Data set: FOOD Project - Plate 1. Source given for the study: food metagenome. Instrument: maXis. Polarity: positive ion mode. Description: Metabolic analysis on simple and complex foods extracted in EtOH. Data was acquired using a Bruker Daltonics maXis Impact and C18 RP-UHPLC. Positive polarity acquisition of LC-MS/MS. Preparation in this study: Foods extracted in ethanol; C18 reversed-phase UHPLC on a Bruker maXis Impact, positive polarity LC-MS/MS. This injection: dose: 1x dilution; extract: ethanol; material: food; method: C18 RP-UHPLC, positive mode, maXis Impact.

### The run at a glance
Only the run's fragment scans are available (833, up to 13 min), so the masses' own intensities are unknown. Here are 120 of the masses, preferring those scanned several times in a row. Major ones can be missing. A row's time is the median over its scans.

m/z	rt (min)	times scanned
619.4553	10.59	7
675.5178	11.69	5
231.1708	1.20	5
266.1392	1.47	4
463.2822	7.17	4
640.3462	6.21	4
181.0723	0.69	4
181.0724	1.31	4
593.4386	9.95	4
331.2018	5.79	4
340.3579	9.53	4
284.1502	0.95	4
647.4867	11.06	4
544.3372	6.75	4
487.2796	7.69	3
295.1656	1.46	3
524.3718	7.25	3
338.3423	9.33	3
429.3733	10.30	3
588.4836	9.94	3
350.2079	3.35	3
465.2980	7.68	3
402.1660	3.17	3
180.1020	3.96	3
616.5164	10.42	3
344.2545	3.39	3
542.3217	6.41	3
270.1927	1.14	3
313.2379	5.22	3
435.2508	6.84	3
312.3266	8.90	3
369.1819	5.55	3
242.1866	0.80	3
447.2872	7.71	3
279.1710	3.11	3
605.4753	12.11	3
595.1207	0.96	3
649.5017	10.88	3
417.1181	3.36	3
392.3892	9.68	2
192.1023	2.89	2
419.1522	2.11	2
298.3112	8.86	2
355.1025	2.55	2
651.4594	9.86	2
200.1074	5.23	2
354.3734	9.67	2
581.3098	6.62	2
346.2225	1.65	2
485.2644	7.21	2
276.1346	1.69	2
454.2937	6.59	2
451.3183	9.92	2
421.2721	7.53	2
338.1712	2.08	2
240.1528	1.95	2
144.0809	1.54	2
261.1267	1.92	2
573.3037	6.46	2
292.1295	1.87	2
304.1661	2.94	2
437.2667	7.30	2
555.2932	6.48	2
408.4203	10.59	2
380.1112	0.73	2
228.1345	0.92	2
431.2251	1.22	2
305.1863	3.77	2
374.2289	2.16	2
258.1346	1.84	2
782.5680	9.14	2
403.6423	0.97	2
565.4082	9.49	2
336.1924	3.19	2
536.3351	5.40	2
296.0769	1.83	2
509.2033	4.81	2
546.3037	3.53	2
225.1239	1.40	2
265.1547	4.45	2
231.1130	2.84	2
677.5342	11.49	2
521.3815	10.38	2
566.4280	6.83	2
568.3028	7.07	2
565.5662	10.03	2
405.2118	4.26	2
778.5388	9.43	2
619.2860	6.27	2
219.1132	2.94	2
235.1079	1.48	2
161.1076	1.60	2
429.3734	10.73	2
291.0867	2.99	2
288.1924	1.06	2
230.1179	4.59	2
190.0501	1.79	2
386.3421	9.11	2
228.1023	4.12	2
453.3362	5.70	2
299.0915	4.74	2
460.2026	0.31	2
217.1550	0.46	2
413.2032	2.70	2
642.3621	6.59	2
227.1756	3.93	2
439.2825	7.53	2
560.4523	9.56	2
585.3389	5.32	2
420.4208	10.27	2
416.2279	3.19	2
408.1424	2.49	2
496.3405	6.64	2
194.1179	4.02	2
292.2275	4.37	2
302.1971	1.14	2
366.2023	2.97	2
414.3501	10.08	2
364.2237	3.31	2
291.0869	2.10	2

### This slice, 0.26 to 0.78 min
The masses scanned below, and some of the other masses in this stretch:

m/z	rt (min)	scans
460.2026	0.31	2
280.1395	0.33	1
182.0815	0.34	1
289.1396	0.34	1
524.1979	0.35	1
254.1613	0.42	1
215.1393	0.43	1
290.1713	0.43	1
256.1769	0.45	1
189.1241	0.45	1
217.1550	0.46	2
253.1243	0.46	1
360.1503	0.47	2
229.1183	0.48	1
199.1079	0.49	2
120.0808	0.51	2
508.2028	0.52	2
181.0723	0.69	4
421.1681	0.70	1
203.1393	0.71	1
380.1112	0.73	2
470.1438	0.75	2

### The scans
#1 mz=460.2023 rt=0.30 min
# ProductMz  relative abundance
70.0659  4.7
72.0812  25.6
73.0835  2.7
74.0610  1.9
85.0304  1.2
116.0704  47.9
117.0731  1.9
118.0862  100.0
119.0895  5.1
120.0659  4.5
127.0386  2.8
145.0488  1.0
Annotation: Small ions: 118.0862 C5H12NO2+, 116.0704 C5H10NO2+, 72.0812 C4H10N+.

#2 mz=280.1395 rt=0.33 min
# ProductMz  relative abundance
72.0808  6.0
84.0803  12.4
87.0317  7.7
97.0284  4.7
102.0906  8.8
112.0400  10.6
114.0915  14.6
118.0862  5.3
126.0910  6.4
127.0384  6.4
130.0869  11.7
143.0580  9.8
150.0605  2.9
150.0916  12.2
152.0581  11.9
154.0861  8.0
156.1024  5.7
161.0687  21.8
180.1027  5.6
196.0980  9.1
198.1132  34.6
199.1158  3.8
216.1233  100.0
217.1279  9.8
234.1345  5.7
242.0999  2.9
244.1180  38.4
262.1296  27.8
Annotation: Peaks explained: 262.1296 C11H20NO6+, 244.1180 C11H18NO5+, 216.1233 C10H18NO4+, 198.1132 C10H16NO3+. Ion C11H22NO7+, likely [M+H]+ of C11H21NO7; structure open. Confidence 0.99. Class: Carboxylic acids and derivatives.
Chance of each structure for C11H21NO7 [M+H]+: CC(C)C(NCC(=O)C(O)C(O)C(O)CO)C(=O)O 0.22; N-(1-Deoxy-1-fructosyl)valine, CC(C)C(NCC1(O)OC(CO)C(O)C1O)C(=O)O 0.20; N-(1-deoxy-fructopyranos-1-yl)-valine betaine, CC(C)C(NCC1(O)OCC(O)C(O)C1O)C(=O)O 0.19; CC(C)C(NC(C=O)C(O)C(O)C(O)CO)C(=O)O 0.08; none of these 0.31

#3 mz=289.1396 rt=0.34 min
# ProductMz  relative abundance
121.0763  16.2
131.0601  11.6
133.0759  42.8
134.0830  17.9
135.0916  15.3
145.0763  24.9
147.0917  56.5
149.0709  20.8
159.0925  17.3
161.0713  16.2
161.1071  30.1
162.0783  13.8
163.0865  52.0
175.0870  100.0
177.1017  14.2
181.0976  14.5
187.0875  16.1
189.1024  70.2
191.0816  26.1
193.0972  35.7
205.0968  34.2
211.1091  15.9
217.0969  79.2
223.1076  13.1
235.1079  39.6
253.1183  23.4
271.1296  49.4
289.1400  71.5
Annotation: Fragment formulas: 217.0969 C12H13N2O2+, 189.1024 C11H13N2O+, 175.0870 C10H11N2O+, 147.0917 C9H11N2+. Ion C12H21N2O6+, likely [M+H]+ of C12H20N2O6; structure open. Confidence 1.00. Class: Diazines.
Chance of each structure for C12H20N2O6 [M+H]+: 4-[6-(2,3,4-trihydroxybutyl)pyrazin-2-yl]butane-1,2,3-triol, OCC(O)C(O)Cc1cncc(CC(O)C(O)CO)n1 0.09; 4-[5-(2,3,4-trihydroxybutyl)pyrazin-2-yl]butane-1,2,3-triol, OCC(O)C(O)Cc1cnc(CC(O)C(O)CO)cn1 (in silico) 0.06; none of these 0.85

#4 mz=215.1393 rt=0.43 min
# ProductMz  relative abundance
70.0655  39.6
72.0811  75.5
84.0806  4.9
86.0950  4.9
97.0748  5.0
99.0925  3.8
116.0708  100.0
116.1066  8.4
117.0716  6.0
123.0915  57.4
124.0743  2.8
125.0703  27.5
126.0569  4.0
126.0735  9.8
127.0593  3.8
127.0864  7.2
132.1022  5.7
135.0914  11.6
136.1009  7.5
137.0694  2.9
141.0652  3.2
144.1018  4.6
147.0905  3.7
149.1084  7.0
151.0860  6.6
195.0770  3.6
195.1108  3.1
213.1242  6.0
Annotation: Peaks explained: 123.0915 C7H11N2+, 116.0708 C5H10NO2+, 72.0811 C4H10N+, 70.0655 C4H8N+. Ion C10H19N2O3+, likely [M+H]+ of C10H18N2O3; structure open. Confidence 0.93. Class: Carboxylic acids and derivatives.

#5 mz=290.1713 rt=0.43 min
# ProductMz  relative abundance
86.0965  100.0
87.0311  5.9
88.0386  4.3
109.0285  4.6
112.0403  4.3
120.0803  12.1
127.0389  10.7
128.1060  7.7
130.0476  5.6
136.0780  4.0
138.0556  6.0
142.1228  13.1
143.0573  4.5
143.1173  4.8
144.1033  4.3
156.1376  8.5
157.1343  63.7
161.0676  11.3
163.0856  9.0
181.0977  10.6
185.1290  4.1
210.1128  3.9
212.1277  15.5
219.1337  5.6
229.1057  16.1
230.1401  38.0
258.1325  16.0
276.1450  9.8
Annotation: Best ion formula, uncertain: C12H24N3O5+. Confidence 0.53.
Chance of each structure for C12H23N3O5 [M+H]+: Ile-Ala-Ser, CCC(C)C(N)C(=O)NC(C)C(=O)NC(CO)C(=O)O 0.08; Leu-Ala-Ser, CC(C)CC(N)C(=O)NC(C)C(=O)NC(CO)C(=O)O 0.05; Leu-Ser-Ala, CC(C)CC(N)C(=O)NC(CO)C(=O)NC(C)C(=O)O 0.04; none of these 0.83

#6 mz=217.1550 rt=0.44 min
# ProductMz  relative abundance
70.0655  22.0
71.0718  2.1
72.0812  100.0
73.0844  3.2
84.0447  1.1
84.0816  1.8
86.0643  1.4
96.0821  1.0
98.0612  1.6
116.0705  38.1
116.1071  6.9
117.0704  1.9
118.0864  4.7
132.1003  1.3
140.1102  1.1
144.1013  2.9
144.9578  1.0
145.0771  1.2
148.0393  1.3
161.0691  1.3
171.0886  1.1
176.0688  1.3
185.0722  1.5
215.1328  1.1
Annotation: Ion C10H21N2O3+, likely [M+H]+ of C10H20N2O3; structure open. Confidence 0.97. Class: Carboxylic acids and derivatives.
Chance of each structure for C10H20N2O3 [M+H]+: Valylvaline, CC(C)C(N)C(=O)NC(C(=O)O)C(C)C 0.16; none of these 0.84

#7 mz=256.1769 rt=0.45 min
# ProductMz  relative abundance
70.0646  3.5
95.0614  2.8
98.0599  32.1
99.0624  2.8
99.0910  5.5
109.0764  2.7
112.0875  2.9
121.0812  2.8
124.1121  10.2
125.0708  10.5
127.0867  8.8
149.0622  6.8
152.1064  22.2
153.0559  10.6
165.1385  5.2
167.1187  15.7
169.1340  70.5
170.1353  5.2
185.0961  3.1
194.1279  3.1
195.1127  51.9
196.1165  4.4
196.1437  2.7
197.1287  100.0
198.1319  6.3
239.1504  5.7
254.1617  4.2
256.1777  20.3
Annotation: Peaks explained: 197.1287 C10H17N2O2+, 195.1127 C10H15N2O2+, 169.1340 C9H17N2O+. Ion C11H22N5O2+, likely [M+H]+ of C11H21N5O2; structure open. Confidence 0.97. Class: Carboxylic acids and derivatives.
Chance of each structure for C11H21N5O2 [M+H]+: CC(C)C1NC(=O)C(CCCNC(=N)N)NC1=O (in silico) 0.17; none of these 0.83

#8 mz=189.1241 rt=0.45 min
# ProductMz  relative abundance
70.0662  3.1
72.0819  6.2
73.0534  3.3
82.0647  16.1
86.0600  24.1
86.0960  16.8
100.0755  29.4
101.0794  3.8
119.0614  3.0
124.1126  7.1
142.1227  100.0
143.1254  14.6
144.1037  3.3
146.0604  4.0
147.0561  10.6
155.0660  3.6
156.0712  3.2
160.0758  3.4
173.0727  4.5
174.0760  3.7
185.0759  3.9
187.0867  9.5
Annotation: Ion formula C8H17N2O3+; adduct and structure open. This scan alone may not settle the call.

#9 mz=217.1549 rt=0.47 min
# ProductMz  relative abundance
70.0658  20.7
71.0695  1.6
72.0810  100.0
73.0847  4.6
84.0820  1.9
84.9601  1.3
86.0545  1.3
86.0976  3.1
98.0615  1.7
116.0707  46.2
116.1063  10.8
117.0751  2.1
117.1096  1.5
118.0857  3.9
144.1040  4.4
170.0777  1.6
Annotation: Fragments: 116.1063 C6H14NO+, 116.0707 C5H10NO2+, 72.0810 C4H10N+, 70.0658 C4H8N+. Ion C10H21N2O3+, likely [M+H]+ of C10H20N2O3; structure open. Confidence 0.97. Class: Carboxylic acids and derivatives.
Chance of each structure for C10H20N2O3 [M+H]+: Valylvaline, CC(C)C(N)C(=O)NC(C(=O)O)C(C)C 0.16; none of these 0.84

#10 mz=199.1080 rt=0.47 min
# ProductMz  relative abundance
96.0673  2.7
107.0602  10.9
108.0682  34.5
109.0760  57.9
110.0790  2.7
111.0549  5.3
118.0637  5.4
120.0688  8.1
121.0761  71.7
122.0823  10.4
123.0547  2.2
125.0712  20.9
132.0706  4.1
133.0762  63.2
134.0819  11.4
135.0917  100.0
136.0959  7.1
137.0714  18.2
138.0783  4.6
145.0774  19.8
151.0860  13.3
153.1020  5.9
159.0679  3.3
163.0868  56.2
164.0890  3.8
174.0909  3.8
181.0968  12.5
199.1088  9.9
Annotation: Ion C9H15N2O3+, likely [M+H]+ of C9H14N2O3; structure open. Confidence 1.00. Class: Diazines.
Chance of each structure for C9H14N2O3 [M+H]+: 2-Methyl-3-(2',3',4'-trihydroxybutyl)pyrazine, Cc1nccnc1CC(O)C(O)CO 0.36; 4-(6-methylpyrazin-2-yl)butane-1,2,3-triol, Cc1cncc(CC(O)C(O)CO)n1 0.17; none of these 0.47

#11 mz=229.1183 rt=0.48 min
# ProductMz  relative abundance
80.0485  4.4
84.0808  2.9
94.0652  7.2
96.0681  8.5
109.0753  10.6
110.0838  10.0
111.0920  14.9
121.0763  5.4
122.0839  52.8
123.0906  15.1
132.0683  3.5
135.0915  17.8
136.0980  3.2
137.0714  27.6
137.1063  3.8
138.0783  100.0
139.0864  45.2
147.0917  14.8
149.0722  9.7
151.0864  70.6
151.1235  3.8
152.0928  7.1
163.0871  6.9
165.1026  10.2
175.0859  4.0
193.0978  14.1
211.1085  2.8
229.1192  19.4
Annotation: Assigned ions: 151.0864 C8H11N2O+, 139.0864 C7H11N2O+, 137.0714 C7H9N2O+, 135.0915 C8H11N2+. Ion C10H17N2O4+, likely [M+H]+ of C10H16N2O4; structure open. Confidence 0.96. Class: Diazines.
Chance of each structure for C10H16N2O4 [M+H]+: 1-(5,6-dimethylpyrazin-2-yl)butane-1,2,3,4-tetrol, Cc1ncc(C(O)C(O)C(O)CO)nc1C 0.20; none of these 0.80

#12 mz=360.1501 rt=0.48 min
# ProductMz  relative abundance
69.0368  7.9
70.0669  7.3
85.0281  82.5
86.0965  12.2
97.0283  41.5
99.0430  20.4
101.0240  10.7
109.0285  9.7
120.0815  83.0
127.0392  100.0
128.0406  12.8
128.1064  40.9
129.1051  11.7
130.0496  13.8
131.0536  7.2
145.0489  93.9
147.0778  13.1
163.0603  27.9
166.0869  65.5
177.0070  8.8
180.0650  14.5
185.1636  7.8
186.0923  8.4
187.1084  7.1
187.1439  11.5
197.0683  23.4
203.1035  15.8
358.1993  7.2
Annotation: Ion formula C12H26NO11+; adduct and structure open. Confidence 1.00.

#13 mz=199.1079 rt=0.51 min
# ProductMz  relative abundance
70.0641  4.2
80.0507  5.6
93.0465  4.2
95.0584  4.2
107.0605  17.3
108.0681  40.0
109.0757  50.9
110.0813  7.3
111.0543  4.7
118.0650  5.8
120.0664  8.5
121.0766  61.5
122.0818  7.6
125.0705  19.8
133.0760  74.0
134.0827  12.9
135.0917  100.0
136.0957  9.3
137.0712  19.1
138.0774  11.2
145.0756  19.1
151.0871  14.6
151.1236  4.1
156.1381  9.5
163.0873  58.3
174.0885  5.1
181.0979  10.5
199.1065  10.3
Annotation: Ion C9H15N2O3+, likely [M+H]+ of C9H14N2O3; structure open. Confidence 0.99. Class: Diazines.
Chance of each structure for C9H14N2O3 [M+H]+: 2-Methyl-3-(2',3',4'-trihydroxybutyl)pyrazine, Cc1nccnc1CC(O)C(O)CO 0.36; 4-(6-methylpyrazin-2-yl)butane-1,2,3-triol, Cc1cncc(CC(O)C(O)CO)n1 0.17; none of these 0.47

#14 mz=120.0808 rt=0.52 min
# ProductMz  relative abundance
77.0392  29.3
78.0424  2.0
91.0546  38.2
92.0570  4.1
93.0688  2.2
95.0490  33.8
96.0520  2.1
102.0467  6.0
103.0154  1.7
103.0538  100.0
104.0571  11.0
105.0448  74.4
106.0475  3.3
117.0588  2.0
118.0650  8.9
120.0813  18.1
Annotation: Ion formula C8H10N+; adduct and structure open. Confidence 1.00.

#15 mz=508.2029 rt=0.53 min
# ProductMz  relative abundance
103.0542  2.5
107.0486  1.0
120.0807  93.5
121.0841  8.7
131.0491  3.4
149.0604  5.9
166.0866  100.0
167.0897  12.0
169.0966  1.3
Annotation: Small ions: 166.0866 C9H12NO2+, 120.0807 C8H10N+.

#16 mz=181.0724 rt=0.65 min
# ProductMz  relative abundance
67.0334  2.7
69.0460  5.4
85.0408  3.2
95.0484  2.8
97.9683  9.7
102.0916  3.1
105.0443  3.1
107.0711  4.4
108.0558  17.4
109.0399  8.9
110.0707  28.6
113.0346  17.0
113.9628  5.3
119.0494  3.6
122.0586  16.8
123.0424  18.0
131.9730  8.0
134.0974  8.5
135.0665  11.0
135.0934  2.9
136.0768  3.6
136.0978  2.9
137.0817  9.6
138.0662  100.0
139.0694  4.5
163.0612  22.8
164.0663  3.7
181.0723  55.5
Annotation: C7H8N4O2, [M+H]+: Theobromine or an isomer (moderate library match). n1(C)c(=O)[nH]c(=O)c2c1ncn2C. (Organoheterocyclic compounds / Imidazopyrimidines)

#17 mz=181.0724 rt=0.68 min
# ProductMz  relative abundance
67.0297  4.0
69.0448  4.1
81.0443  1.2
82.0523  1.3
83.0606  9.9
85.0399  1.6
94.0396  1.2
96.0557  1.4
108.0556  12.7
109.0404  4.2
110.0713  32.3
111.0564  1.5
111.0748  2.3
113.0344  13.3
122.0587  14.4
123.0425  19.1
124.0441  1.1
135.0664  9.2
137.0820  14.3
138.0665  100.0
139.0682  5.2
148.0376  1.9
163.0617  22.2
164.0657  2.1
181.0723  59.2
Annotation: Neutral formula C7H8N4O2 ([M+H]+); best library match Theobromine, SMILES Cn1cnc2c1c(=O)[nH]c(=O)n2C. (Imidazopyrimidines)

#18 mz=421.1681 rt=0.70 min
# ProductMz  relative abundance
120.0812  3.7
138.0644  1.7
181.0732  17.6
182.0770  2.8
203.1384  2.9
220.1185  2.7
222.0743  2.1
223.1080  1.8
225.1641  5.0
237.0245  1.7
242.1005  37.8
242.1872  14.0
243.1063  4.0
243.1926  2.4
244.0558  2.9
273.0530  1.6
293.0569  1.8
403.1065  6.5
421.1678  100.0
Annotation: Small ions: 120.0812 C8H10N+.

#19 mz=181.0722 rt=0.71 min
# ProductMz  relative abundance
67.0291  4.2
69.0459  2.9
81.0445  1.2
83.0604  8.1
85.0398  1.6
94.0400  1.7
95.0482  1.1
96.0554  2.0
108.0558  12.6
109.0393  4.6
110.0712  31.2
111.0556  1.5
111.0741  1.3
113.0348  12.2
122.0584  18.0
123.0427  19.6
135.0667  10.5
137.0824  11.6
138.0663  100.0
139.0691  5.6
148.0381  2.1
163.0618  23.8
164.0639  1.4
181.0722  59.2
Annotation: Theobromine, C7H8N4O2, [M+H]+, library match (level 2). SMILES Cn1cnc2c1c(=O)[nH]c(=O)n2C. (Imidazopyrimidines)

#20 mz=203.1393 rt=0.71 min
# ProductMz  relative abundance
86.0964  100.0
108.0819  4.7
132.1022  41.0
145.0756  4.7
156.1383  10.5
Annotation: Ion C9H19N2O3+, likely [M+H]+ of C9H18N2O3; structure open. Confidence 0.89. Class: Carboxylic acids and derivatives.
Chance of each structure for C9H18N2O3 [M+H]+: Ala-Ile, CCC(C)C(NC(=O)C(C)N)C(=O)O 0.43; Ala-Leu, CC(C)CC(NC(=O)C(C)N)C(=O)O 0.13; 2-(3-aminopropanoylamino)-3-methylpentanoic acid, CCC(C)C(NC(=O)CCN)C(=O)O 0.03; none of these 0.41

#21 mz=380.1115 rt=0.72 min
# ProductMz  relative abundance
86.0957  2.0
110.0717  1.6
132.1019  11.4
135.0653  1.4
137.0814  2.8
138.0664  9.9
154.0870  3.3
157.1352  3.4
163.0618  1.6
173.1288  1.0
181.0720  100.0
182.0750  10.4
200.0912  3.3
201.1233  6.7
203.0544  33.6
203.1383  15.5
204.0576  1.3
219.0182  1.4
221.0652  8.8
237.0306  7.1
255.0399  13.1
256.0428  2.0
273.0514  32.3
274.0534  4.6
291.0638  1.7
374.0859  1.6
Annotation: Small ions: 138.0664 C6H8N3O+, 132.1019 C6H14NO2+.

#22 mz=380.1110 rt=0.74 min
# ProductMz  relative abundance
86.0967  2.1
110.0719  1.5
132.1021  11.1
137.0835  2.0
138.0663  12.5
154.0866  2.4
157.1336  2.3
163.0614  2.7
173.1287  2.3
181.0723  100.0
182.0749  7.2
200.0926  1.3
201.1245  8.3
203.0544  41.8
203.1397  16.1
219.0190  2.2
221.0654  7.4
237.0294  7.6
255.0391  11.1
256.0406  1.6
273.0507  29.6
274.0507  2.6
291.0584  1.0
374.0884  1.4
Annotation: Small ions: 138.0663 C6H8N3O+, 132.1021 C6H14NO2+.

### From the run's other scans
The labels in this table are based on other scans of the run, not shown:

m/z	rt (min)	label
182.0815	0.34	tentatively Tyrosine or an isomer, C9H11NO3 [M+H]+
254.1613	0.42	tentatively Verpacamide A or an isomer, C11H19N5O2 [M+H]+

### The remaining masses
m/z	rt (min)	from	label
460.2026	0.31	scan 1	no label
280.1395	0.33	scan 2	probably C11H21NO7 [M+H]+
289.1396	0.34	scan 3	probably C12H20N2O6 [M+H]+
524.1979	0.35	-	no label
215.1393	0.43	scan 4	probably C10H18N2O3 [M+H]+
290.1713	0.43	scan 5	tentatively C12H24N3O5+
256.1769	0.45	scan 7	probably C11H21N5O2 [M+H]+
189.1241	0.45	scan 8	probably C8H17N2O3+
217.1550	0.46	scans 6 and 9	probably C10H20N2O3 [M+H]+
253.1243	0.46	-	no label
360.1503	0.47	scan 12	C12H26NO11+
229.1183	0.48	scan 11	probably C10H16N2O4 [M+H]+
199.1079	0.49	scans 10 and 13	probably C9H14N2O3 [M+H]+
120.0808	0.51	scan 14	C8H10N+
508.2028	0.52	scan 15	no label
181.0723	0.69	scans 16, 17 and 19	putatively Theobromine, C7H8N4O2 [M+H]+
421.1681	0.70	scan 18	no label
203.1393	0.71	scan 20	probably C9H18N2O3 [M+H]+
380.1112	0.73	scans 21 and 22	no label
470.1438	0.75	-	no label